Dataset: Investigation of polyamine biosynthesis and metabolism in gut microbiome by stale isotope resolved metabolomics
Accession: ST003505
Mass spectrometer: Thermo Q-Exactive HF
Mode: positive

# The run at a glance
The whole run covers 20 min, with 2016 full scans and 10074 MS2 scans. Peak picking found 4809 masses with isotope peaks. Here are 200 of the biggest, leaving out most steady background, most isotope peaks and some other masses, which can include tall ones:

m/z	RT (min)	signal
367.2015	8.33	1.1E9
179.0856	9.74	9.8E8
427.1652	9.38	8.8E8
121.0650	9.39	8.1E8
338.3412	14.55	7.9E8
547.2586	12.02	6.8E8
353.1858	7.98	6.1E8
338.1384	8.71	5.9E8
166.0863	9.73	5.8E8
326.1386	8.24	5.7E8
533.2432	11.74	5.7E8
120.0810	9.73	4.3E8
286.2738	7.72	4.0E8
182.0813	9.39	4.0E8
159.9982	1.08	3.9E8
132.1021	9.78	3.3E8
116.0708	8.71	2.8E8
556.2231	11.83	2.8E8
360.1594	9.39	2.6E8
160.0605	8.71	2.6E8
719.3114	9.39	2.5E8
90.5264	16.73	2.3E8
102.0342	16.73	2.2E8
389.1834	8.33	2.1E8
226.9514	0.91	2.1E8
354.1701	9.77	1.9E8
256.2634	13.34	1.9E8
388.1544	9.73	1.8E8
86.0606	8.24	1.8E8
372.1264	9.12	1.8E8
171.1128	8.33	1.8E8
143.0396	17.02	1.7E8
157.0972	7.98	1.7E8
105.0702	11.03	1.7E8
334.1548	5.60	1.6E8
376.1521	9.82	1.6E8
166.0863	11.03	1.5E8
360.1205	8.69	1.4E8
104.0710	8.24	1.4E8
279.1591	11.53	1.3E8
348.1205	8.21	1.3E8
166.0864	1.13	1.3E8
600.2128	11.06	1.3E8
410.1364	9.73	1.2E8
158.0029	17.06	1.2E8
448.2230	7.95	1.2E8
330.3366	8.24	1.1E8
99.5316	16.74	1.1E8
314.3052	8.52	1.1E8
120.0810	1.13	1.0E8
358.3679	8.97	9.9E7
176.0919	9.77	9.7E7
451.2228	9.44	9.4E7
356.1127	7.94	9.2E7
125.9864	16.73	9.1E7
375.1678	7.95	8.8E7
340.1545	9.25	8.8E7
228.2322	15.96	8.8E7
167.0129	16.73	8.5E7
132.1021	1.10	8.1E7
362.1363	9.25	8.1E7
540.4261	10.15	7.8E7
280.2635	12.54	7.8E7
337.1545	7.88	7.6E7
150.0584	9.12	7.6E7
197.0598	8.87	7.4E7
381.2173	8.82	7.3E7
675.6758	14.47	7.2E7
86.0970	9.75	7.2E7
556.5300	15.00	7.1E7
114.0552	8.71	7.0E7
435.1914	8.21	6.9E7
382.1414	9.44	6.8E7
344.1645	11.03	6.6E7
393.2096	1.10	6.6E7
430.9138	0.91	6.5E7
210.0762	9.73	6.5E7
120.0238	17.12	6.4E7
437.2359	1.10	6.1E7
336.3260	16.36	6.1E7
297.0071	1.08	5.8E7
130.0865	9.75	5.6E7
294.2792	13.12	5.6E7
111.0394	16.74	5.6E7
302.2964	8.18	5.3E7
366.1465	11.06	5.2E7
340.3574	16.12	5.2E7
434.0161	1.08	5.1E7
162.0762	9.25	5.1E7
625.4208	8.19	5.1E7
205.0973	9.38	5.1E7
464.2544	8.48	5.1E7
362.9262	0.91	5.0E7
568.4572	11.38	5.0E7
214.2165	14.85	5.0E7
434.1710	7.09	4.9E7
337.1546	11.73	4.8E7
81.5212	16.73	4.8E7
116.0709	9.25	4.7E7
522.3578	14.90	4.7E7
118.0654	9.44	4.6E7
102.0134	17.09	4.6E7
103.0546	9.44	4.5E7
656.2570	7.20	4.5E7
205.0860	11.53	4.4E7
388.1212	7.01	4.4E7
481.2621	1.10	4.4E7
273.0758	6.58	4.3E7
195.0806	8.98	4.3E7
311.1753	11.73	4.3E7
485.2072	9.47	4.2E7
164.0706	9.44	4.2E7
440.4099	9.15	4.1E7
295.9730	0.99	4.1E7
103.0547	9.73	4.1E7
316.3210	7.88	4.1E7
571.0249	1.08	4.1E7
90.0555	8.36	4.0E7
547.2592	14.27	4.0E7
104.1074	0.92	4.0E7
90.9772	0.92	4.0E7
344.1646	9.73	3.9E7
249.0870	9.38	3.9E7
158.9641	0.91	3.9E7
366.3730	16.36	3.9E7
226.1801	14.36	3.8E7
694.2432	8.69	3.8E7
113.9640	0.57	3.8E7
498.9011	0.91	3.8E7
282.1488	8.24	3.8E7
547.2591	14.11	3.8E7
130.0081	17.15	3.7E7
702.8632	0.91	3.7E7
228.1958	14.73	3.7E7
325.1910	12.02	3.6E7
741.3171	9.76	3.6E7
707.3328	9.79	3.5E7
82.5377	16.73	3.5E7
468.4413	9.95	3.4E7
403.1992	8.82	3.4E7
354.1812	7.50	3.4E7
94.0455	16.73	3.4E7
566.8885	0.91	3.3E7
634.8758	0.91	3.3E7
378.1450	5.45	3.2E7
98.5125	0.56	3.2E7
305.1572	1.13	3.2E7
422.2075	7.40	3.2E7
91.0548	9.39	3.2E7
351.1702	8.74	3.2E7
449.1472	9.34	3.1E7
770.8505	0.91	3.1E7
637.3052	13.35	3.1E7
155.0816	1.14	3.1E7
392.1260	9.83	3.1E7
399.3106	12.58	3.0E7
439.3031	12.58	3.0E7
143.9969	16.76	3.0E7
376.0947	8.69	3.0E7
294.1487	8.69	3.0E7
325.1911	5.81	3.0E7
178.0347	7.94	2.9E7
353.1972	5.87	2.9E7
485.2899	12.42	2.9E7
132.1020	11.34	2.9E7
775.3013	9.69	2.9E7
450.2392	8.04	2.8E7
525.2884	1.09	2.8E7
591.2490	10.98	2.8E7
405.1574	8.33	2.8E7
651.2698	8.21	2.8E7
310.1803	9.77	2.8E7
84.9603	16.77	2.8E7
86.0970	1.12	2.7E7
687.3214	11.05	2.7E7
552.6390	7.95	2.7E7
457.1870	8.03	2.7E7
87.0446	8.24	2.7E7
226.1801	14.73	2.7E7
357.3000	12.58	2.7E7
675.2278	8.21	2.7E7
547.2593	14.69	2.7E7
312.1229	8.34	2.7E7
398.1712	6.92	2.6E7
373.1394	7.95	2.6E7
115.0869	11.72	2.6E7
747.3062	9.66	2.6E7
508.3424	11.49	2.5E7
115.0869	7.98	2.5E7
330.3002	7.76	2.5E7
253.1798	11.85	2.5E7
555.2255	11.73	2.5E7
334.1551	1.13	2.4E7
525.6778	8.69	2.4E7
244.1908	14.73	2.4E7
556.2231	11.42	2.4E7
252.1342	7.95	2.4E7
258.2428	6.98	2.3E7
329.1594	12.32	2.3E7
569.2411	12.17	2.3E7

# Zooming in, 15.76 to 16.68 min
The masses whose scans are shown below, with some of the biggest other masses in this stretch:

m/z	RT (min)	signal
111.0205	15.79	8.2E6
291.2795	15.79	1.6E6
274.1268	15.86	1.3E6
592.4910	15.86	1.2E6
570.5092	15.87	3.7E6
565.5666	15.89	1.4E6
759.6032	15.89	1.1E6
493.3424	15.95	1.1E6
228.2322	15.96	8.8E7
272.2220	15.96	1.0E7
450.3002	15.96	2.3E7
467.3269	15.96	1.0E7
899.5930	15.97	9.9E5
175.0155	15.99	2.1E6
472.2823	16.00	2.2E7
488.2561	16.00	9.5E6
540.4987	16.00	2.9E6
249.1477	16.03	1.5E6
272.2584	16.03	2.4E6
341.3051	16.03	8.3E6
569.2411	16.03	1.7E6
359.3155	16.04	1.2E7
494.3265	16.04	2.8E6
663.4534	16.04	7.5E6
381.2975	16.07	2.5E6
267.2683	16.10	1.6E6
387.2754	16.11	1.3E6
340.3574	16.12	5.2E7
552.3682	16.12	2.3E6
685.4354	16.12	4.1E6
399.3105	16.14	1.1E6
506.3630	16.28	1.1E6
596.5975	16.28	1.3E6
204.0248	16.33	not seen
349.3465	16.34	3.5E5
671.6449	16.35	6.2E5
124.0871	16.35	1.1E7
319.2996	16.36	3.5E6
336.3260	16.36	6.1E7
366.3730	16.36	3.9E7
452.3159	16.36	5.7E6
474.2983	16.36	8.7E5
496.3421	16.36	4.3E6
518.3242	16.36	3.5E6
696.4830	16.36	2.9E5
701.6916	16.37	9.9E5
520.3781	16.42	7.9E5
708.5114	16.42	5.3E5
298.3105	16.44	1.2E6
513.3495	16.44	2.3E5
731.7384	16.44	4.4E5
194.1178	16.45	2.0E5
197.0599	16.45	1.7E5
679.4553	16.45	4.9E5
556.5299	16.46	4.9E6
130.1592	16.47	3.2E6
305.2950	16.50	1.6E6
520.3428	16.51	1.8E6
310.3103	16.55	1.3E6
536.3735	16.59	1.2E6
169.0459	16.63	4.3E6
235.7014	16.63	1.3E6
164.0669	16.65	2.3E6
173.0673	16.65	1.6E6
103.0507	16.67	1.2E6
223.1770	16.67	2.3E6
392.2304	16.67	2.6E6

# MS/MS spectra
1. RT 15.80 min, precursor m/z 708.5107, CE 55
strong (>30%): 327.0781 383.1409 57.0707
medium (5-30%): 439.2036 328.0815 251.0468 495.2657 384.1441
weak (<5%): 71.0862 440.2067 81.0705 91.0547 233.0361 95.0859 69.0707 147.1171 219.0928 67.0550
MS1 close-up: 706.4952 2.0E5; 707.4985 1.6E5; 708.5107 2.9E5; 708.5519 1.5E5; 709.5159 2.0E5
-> Best ion formula, uncertain: C44H71NO4P+.

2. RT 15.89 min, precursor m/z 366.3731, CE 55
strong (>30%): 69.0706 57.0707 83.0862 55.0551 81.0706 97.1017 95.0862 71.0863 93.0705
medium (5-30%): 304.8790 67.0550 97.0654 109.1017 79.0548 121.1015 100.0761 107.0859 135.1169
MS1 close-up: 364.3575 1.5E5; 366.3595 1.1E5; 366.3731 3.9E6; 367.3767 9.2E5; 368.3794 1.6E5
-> Likely formula C24H47NO ([M+H]+, ion C24H48NO+). Confidence 0.87. Class: Fatty Acyls.
Peak formulas, by exact mass: 55.0551: C4H7+; 57.0707: C4H9+; 67.0550: C5H7+; 69.0706: C5H9+; 71.0863: C5H11+; 79.0548: C6H7+; 81.0706: C6H9+; 83.0862: C6H11+; 93.0705: C7H9+; 95.0862: C7H11+; 97.0654: C6H9O+; 97.1017: C7H13+; 100.0761: C5H10NO+; 107.0859: C8H11+; 109.1017: C8H13+; 121.1015: C9H13+; 135.1169: C10H15+

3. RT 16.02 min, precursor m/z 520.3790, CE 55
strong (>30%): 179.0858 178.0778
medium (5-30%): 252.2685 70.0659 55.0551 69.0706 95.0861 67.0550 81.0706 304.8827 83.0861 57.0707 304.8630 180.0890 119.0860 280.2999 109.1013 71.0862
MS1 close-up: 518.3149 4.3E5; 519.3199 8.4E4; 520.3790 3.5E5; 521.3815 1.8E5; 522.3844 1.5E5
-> By mass alone: 119.0860 C9H11+, 109.1013 C8H13+, 95.0861 C7H11+, 83.0861 C6H11+, 81.0706 C6H9+, 71.0862 C5H11+, 70.0659 C4H8N+, 69.0706 C5H9+, 67.0550 C5H7+. Possible markers: 70.0659 (proline immonium).

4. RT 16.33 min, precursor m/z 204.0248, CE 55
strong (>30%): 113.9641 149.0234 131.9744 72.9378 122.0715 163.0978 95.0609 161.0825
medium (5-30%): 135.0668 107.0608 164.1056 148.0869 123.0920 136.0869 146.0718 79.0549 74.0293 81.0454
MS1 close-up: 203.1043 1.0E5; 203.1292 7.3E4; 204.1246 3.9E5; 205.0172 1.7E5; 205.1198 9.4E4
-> Unassigned.

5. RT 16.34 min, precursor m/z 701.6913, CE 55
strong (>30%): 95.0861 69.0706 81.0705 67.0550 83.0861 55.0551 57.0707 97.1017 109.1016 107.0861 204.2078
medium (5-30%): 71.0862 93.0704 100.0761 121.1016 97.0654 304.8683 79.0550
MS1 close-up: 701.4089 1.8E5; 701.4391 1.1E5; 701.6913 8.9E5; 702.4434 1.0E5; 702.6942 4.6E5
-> Best ion formula, uncertain: C44H90N2NaO2+. This ion alone may not settle the call. Confidence 0.55.
Peak formulas, by exact mass: 55.0551: C4H7+; 57.0707: C4H9+; 67.0550: C5H7+; 69.0706: C5H9+; 71.0862: C5H11+; 79.0550: C6H7+; 81.0705: C6H9+; 83.0861: C6H11+; 93.0704: C7H9+; 95.0861: C7H11+; 97.0654: C6H9O+; 97.1017: C7H13+; 100.0761: C5H10NO+; 107.0861: C8H11+; 109.1016: C8H13+; 121.1016: C9H13+

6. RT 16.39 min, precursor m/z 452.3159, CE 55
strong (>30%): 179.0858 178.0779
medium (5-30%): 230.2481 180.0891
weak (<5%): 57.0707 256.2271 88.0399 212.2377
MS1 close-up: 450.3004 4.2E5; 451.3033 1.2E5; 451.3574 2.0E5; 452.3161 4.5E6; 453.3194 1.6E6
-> Composition C29H42NO3+; not identified further. Confidence 0.94. Class: Fluorenes.
Peak formulas, by exact mass: 57.0707: C4H9+; 178.0779: C14H10+•; 179.0858: C14H11+; 230.2481: C14H32NO+

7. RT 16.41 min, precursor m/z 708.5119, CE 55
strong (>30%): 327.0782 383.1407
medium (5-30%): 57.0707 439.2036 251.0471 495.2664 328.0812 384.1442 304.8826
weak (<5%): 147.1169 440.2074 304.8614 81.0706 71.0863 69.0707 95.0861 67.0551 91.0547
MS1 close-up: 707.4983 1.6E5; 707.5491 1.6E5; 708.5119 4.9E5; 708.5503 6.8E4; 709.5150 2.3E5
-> Best ion formula, uncertain: C44H71NO4P+.

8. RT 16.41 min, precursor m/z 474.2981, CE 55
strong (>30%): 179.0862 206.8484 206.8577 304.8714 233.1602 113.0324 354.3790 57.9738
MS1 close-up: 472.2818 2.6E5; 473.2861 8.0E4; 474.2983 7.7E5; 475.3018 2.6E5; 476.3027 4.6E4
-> Composition C29H41NNaO3+; not identified further. This ion alone may not settle the call. Much of the strong signal is not assigned to this ion.

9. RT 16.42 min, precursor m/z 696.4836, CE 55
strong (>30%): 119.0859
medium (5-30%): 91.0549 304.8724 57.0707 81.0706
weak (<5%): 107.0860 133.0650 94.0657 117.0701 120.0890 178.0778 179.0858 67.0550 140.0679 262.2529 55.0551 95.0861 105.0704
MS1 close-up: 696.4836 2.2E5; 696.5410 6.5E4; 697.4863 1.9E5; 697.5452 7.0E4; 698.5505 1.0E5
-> Formula candidates: C42H66NO7+, score 0.57. Assuming C42H66NO7+: assigned ions: 133.0650 C9H9O+, 119.0859 C9H11+, 117.0701 C9H9+, 107.0860 C8H11+, 94.0657 C6H8N+, 91.0549 C7H7+, 81.0706 C6H9+, 57.0707 C4H9+.

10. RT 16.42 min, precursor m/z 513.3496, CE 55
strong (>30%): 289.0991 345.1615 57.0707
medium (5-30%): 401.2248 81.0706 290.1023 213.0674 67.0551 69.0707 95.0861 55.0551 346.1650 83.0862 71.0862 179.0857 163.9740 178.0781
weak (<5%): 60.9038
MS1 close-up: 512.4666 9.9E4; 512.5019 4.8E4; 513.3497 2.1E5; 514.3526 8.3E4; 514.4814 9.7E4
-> By mass alone: 95.0861 C7H11+, 83.0862 C6H11+, 81.0706 C6H9+, 71.0862 C5H11+, 69.0707 C5H9+, 67.0551 C5H7+.

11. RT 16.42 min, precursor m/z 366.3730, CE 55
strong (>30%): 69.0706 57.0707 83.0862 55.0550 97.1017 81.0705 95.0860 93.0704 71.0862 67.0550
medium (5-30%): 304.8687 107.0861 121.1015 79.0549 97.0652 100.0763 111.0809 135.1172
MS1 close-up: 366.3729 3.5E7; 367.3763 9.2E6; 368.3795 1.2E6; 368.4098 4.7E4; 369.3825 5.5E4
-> Likely formula C24H47NO ([M+H]+, ion C24H48NO+). Confidence 0.91. Class: Fatty Acyls.
Peak formulas, by exact mass: 55.0550: C4H7+; 57.0707: C4H9+; 67.0550: C5H7+; 69.0706: C5H9+; 71.0862: C5H11+; 79.0549: C6H7+; 81.0705: C6H9+; 83.0862: C6H11+; 93.0704: C7H9+; 95.0860: C7H11+; 97.0652: C6H9O+; 97.1017: C7H13+; 100.0763: C5H10NO+; 107.0861: C8H11+; 111.0809: C7H11O+; 121.1015: C9H13+; 135.1172: C10H15+

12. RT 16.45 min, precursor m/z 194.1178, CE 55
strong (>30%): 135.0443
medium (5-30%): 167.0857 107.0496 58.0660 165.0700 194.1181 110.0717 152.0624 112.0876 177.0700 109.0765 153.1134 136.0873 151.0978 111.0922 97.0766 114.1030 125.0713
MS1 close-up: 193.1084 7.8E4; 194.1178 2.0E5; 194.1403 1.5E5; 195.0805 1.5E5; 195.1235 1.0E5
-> Neutral losses: C3H9N to 135.0443. By mass alone: 136.0873 C7H10N3+, 125.0713 C6H9N2O+, 114.1030 C5H12N3+, 107.0496 C7H7O+.

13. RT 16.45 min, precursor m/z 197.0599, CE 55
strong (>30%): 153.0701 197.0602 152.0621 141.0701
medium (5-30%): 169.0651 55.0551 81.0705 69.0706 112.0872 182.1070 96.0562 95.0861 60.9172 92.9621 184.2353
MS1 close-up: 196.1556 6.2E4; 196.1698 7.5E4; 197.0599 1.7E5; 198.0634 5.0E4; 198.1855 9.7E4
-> Likely formula C13H8O2 ([M+H]+, ion C13H9O2+). Confidence 0.90.
Candidates for C13H8O2 [M+H]+, with the chance of each: 6H-benzo[c]chromen-6-one, O=c1oc2ccccc2c2ccccc12 34%; C=c1oc(=O)c2cccc3cccc1c32 6%; other 60%
Peak formulas, by exact mass: 141.0701: C11H9+; 152.0621: C12H8+•; 153.0701: C12H9+; 169.0651: C12H9O+; 197.0602: precursor

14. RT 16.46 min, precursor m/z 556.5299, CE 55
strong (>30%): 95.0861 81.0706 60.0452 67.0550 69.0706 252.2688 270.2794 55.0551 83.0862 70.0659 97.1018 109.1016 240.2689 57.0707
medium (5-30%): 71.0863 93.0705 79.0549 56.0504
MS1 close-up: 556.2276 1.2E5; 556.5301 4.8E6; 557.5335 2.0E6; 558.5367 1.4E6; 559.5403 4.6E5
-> Likely formula C34H69NO4 ([M+H]+, ion C34H70NO4+). Confidence 0.97.
Peak formulas, by exact mass: 55.0551: C4H7+; 56.0504: C3H6N+; 57.0707: C4H9+; 60.0452: C2H6NO+; 67.0550: C5H7+; 69.0706: C5H9+; 70.0659: C4H8N+; 71.0863: C5H11+; 79.0549: C6H7+; 81.0706: C6H9+; 83.0862: C6H11+; 93.0705: C7H9+; 95.0861: C7H11+; 97.1018: C7H13+; 109.1016: C8H13+; 240.2689: C16H34N+; 252.2688: C17H34N+

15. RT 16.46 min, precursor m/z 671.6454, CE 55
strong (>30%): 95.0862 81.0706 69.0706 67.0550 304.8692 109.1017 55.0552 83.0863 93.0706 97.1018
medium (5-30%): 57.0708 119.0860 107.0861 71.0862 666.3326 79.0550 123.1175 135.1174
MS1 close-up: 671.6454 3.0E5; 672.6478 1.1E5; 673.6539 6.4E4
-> A weak lead: FA 22:2 amide, C22H41NO, [2M+H]+. This ion alone may not settle the call. Confidence 0.72.
Peak formulas, by exact mass: 55.0552: C4H7+; 57.0708: C4H9+; 67.0550: C5H7+; 69.0706: C5H9+; 71.0862: C5H11+; 79.0550: C6H7+; 81.0706: C6H9+; 83.0863: C6H11+; 93.0706: C7H9+; 95.0862: C7H11+; 97.1018: C7H13+; 107.0861: C8H11+; 109.1017: C8H13+; 119.0860: C9H11+; 123.1175: C9H15+; 135.1174: C10H15+

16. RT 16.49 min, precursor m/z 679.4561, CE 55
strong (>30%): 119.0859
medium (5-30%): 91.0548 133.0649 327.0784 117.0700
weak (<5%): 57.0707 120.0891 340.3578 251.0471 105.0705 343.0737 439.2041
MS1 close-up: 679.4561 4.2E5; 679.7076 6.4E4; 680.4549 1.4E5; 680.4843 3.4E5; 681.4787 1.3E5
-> By mass alone: 133.0649 C9H9O+, 119.0859 C9H11+, 117.0700 C9H9+, 91.0548 C7H7+.

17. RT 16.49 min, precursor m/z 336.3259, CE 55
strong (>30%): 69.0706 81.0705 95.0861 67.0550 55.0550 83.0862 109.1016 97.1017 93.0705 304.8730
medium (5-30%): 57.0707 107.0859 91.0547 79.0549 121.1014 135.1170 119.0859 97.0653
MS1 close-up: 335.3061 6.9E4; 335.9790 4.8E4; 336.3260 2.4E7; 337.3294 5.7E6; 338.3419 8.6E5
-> Appears at about the same time as scan 15, and the two masses fit one molecule, C22H41NO, as [2M+H]+ there and [M+H]+ here. So this ion is probably C22H42NO+.
Peak formulas, by exact mass: 55.0550: C4H7+; 57.0707: C4H9+; 67.0550: C5H7+; 69.0706: C5H9+; 79.0549: C6H7+; 81.0705: C6H9+; 83.0862: C6H11+; 91.0547: C7H7+; 93.0705: C7H9+; 95.0861: C7H11+; 97.0653: C6H9O+; 97.1017: C7H13+; 107.0859: C8H11+; 109.1016: C8H13+; 119.0859: C9H11+; 121.1014: C9H13+; 135.1170: C10H15+

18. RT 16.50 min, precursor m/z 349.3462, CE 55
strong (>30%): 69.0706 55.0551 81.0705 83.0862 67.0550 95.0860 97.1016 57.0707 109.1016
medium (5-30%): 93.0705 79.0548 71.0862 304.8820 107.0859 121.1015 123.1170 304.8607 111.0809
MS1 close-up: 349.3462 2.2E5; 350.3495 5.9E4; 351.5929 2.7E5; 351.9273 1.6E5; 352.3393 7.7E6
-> A weak lead: FA 24:1, C24H46O2, [M+H-H2O]+. Confidence 0.51.
Peak formulas, by exact mass: 55.0551: C4H7+; 57.0707: C4H9+; 67.0550: C5H7+; 69.0706: C5H9+; 71.0862: C5H11+; 79.0548: C6H7+; 81.0705: C6H9+; 83.0862: C6H11+; 93.0705: C7H9+; 95.0860: C7H11+; 97.1016: C7H13+; 107.0859: C8H11+; 109.1016: C8H13+; 111.0809: C7H11O+; 121.1015: C9H13+; 123.1170: C9H15+

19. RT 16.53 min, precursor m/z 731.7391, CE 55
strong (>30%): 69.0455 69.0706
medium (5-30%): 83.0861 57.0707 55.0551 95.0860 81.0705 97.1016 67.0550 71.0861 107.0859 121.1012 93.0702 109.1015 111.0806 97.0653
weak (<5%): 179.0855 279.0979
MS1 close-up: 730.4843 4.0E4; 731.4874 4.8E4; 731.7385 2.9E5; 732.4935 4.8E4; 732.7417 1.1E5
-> This mass peaks at the same time as that of scan 2, and the two masses fit one molecule, C24H47NO, as [M+H]+ there and [2M+H]+ here. A weak lead: FA 24:1 amide, C24H47NO, [2M+H]+. This ion alone may not settle the call. Confidence 0.52.
Peak formulas, by exact mass: 55.0551: C4H7+; 57.0707: C4H9+; 67.0550: C5H7+; 69.0455: C3H5N2+; 69.0706: C5H9+; 71.0861: C5H11+; 81.0705: C6H9+; 83.0861: C6H11+; 93.0702: C7H9+; 95.0860: C7H11+; 97.0653: C6H9O+; 97.1016: C7H13+; 107.0859: C8H11+; 109.1015: C8H13+; 111.0806: C7H11O+; 121.1012: C9H13+

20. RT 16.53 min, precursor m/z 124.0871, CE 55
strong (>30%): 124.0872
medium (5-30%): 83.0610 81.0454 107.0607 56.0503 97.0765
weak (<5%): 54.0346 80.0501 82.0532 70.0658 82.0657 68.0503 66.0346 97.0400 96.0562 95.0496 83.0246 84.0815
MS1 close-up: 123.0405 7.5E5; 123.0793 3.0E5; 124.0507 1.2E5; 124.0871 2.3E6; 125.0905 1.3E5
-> Composition C6H10N3+; not identified further. Confidence 1.00.
Peak formulas, by exact mass: 54.0346: C3H4N+; 56.0503: C3H6N+; 66.0346: C4H4N+; 68.0503: C4H6N+; 70.0658: C4H8N+; 80.0501: C5H6N+; 81.0454: C4H5N2+; 82.0657: C5H8N+; 83.0610: C4H7N2+; 84.0815: C5H10N+; 96.0562: C4H6N3+; 97.0765: C5H9N2+; 107.0607: C6H7N2+; 124.0872: precursor

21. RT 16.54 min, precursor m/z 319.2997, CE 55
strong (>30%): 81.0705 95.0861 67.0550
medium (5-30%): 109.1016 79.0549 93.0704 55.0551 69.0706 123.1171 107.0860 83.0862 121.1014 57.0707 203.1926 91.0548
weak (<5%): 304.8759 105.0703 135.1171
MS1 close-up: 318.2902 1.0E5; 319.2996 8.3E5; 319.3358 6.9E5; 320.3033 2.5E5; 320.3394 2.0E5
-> Comes out with scan 15, and the two masses fit one molecule, C22H41NO, as [2M+H]+ there and [M+H-NH3]+ here. So this ion is probably C22H39O+.
Peak formulas, by exact mass: 55.0551: C4H7+; 57.0707: C4H9+; 67.0550: C5H7+; 69.0706: C5H9+; 79.0549: C6H7+; 81.0705: C6H9+; 83.0862: C6H11+; 91.0548: C7H7+; 93.0704: C7H9+; 95.0861: C7H11+; 105.0703: C8H9+; 107.0860: C8H11+; 109.1016: C8H13+; 121.1014: C9H13+; 123.1171: C9H15+

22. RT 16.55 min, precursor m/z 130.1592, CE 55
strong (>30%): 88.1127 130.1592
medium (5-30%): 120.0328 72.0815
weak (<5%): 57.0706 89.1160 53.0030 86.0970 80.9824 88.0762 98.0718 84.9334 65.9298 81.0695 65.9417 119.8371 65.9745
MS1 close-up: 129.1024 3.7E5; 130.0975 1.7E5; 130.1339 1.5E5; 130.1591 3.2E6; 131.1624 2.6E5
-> Composition C8H20N+; not identified further. Confidence 1.00. Class: Organonitrogen compounds.
Peak formulas, by exact mass: 57.0706: C4H9+; 72.0815: C4H10N+; 88.1127: C5H14N+; 130.1592: precursor

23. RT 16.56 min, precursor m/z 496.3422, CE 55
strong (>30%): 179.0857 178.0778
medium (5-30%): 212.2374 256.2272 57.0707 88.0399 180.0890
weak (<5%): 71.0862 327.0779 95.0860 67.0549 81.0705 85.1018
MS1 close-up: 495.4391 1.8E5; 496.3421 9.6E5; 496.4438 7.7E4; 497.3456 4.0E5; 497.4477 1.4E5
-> Likely formula C31H45NO4 ([M+H]+, ion C31H46NO4+). Confidence 0.95. Class: Fluorenes.
Peak formulas, by exact mass: 57.0707: C4H9+; 71.0862: C5H11+; 88.0399: C3H6NO2+; 178.0778: C14H10+•; 179.0857: C14H11+; 212.2374: C14H30N+

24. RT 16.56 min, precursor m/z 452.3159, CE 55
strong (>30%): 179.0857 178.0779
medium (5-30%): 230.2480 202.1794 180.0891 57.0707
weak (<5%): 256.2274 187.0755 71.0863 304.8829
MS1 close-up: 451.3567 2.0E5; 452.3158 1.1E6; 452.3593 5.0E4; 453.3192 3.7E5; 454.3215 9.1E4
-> Composition C29H42NO3+; not identified further. Confidence 0.94.
Peak formulas, by exact mass: 57.0707: C4H9+; 178.0779: C14H10+•; 179.0857: C14H11+; 230.2480: C14H32NO+

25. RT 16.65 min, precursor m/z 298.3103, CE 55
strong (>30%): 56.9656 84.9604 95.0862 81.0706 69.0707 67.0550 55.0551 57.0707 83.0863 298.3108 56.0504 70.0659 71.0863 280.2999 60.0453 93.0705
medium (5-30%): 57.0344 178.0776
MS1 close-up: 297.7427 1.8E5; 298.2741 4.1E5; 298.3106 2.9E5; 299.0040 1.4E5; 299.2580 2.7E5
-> Likely formula C19H39NO ([M+H]+, ion C19H40NO+). Confidence 0.84. The spectrum may be mixed.
Peak formulas, by exact mass: 55.0551: C4H7+; 56.0504: C3H6N+; 57.0344: C3H5O+; 57.0707: C4H9+; 60.0453: C2H6NO+; 67.0550: C5H7+; 69.0707: C5H9+; 70.0659: C4H8N+; 71.0863: C5H11+; 81.0706: C6H9+; 83.0863: C6H11+; 93.0705: C7H9+; 95.0862: C7H11+; 298.3108: precursor

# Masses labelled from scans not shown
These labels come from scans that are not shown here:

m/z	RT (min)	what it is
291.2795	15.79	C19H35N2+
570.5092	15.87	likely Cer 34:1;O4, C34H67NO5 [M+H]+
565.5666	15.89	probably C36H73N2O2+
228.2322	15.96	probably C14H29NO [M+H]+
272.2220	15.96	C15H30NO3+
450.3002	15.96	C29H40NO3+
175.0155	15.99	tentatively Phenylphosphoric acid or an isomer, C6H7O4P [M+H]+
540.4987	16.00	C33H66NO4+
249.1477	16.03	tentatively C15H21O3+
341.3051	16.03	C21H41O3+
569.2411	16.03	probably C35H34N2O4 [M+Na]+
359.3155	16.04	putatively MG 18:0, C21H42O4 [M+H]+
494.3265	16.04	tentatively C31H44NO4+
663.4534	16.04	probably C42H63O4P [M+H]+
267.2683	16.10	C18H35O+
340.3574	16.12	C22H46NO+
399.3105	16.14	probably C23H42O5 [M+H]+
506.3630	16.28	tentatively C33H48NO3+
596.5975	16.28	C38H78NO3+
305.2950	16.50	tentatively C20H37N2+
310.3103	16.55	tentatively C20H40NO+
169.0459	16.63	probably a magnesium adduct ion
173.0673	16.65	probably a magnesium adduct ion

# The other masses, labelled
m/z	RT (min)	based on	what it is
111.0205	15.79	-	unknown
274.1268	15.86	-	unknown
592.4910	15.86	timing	probably [M+Na]+ of the molecule that gives 570.5092 (likely Cer 34:1;O4)
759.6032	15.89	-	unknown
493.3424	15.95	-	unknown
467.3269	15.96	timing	probably [M+NH4]+ of the molecule that gives 450.3002 (C29H39NO3)
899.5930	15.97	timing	probably [2M+H]+ of the molecule that gives 450.3002 (C29H39NO3)
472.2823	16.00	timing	probably [M+Na]+ of the molecule that gives 450.3002 (C29H39NO3)
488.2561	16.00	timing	probably [M+K]+ of the molecule that gives 450.3002 (C29H39NO3)
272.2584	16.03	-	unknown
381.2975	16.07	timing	probably [M+Na]+ of the molecule that gives 359.3155 (putatively MG 18:0)
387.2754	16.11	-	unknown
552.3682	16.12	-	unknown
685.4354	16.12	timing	probably [M+Na]+ of the molecule that gives 663.4534 (C42H63O4P)
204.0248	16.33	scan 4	unknown
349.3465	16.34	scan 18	tentatively FA 24:1, C24H46O2 [M+H-H2O]+
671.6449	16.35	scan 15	tentatively FA 22:2 amide, C22H41NO [2M+H]+, usually a lab contaminant
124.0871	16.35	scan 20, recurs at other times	C6H10N3+ (perhaps background, or a peak's tail)
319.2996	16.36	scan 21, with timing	probably [M+H-NH3]+ of the molecule that gives 671.6449 (tentatively FA 22:2 amide), usually a lab contaminant
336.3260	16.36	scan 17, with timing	probably [M+H]+ of the molecule that gives 671.6449 (tentatively FA 22:2 amide), usually a lab contaminant
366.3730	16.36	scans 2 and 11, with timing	probably [M+H]+ of the molecule that gives 731.7384 (tentatively FA 24:1 amide), usually a lab contaminant
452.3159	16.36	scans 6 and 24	C29H42NO3+
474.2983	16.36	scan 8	probably C29H41NNaO3+ (the spectrum may be mixed)
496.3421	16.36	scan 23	probably C31H45NO4 [M+H]+
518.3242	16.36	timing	probably [M+Na]+ of the molecule that gives 496.3421 (C31H45NO4)
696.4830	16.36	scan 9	unknown
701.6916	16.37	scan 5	tentatively C44H90N2NaO2+
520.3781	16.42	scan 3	unknown
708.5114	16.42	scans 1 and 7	tentatively C44H71NO4P+
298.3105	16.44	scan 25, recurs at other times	probably C19H39NO [M+H]+ (the spectrum may be mixed) (perhaps background, or a peak's tail)
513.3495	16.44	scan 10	unknown
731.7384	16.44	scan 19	tentatively FA 24:1 amide, C24H47NO [2M+H]+, usually a lab contaminant
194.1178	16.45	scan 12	unknown
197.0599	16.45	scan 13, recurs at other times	probably C13H8O2 [M+H]+ (perhaps background, or a peak's tail)
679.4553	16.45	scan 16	unknown
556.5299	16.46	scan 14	probably C34H69NO4 [M+H]+
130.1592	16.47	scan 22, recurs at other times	C8H20N+ (perhaps background, or a peak's tail)
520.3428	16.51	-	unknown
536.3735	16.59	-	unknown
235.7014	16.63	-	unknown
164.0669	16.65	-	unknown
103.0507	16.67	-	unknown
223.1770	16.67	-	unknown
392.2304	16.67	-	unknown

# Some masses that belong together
- At 15.87 min, 2 masses probably come from one molecule, likely Cer 34:1;O4 (C34H67NO5): 570.5092 [M+H]+ and 592.4910 [M+Na]+.
- At 15.96 min, 5 masses probably come from one molecule, C29H39NO3: 450.3002 [M+H]+, 472.2823 [M+Na]+, 467.3269 [M+NH4]+, 488.2561 [M+K]+ and 899.5930 [2M+H]+.
- At 16.04 min, 2 masses probably come from one molecule, putatively MG 18:0 (C21H42O4): 359.3155 [M+H]+ and 381.2975 [M+Na]+.
- At 16.04 min, 2 masses probably come from one molecule, C42H63O4P: 663.4534 [M+H]+ and 685.4354 [M+Na]+.
- At 16.35 min, 3 masses probably come from one molecule, tentatively FA 22:2 amide (C22H41NO), usually a lab contaminant: 671.6449 [2M+H]+, 336.3260 [M+H]+ and 319.2996 [M+H-NH3]+.
- At 16.36 min, 2 masses probably come from one molecule, C31H45NO4: 496.3421 [M+H]+ and 518.3242 [M+Na]+.
- At 16.44 min, 2 masses probably come from one molecule, tentatively FA 24:1 amide (C24H47NO), usually a lab contaminant: 731.7384 [2M+H]+ and 366.3730 [M+H]+.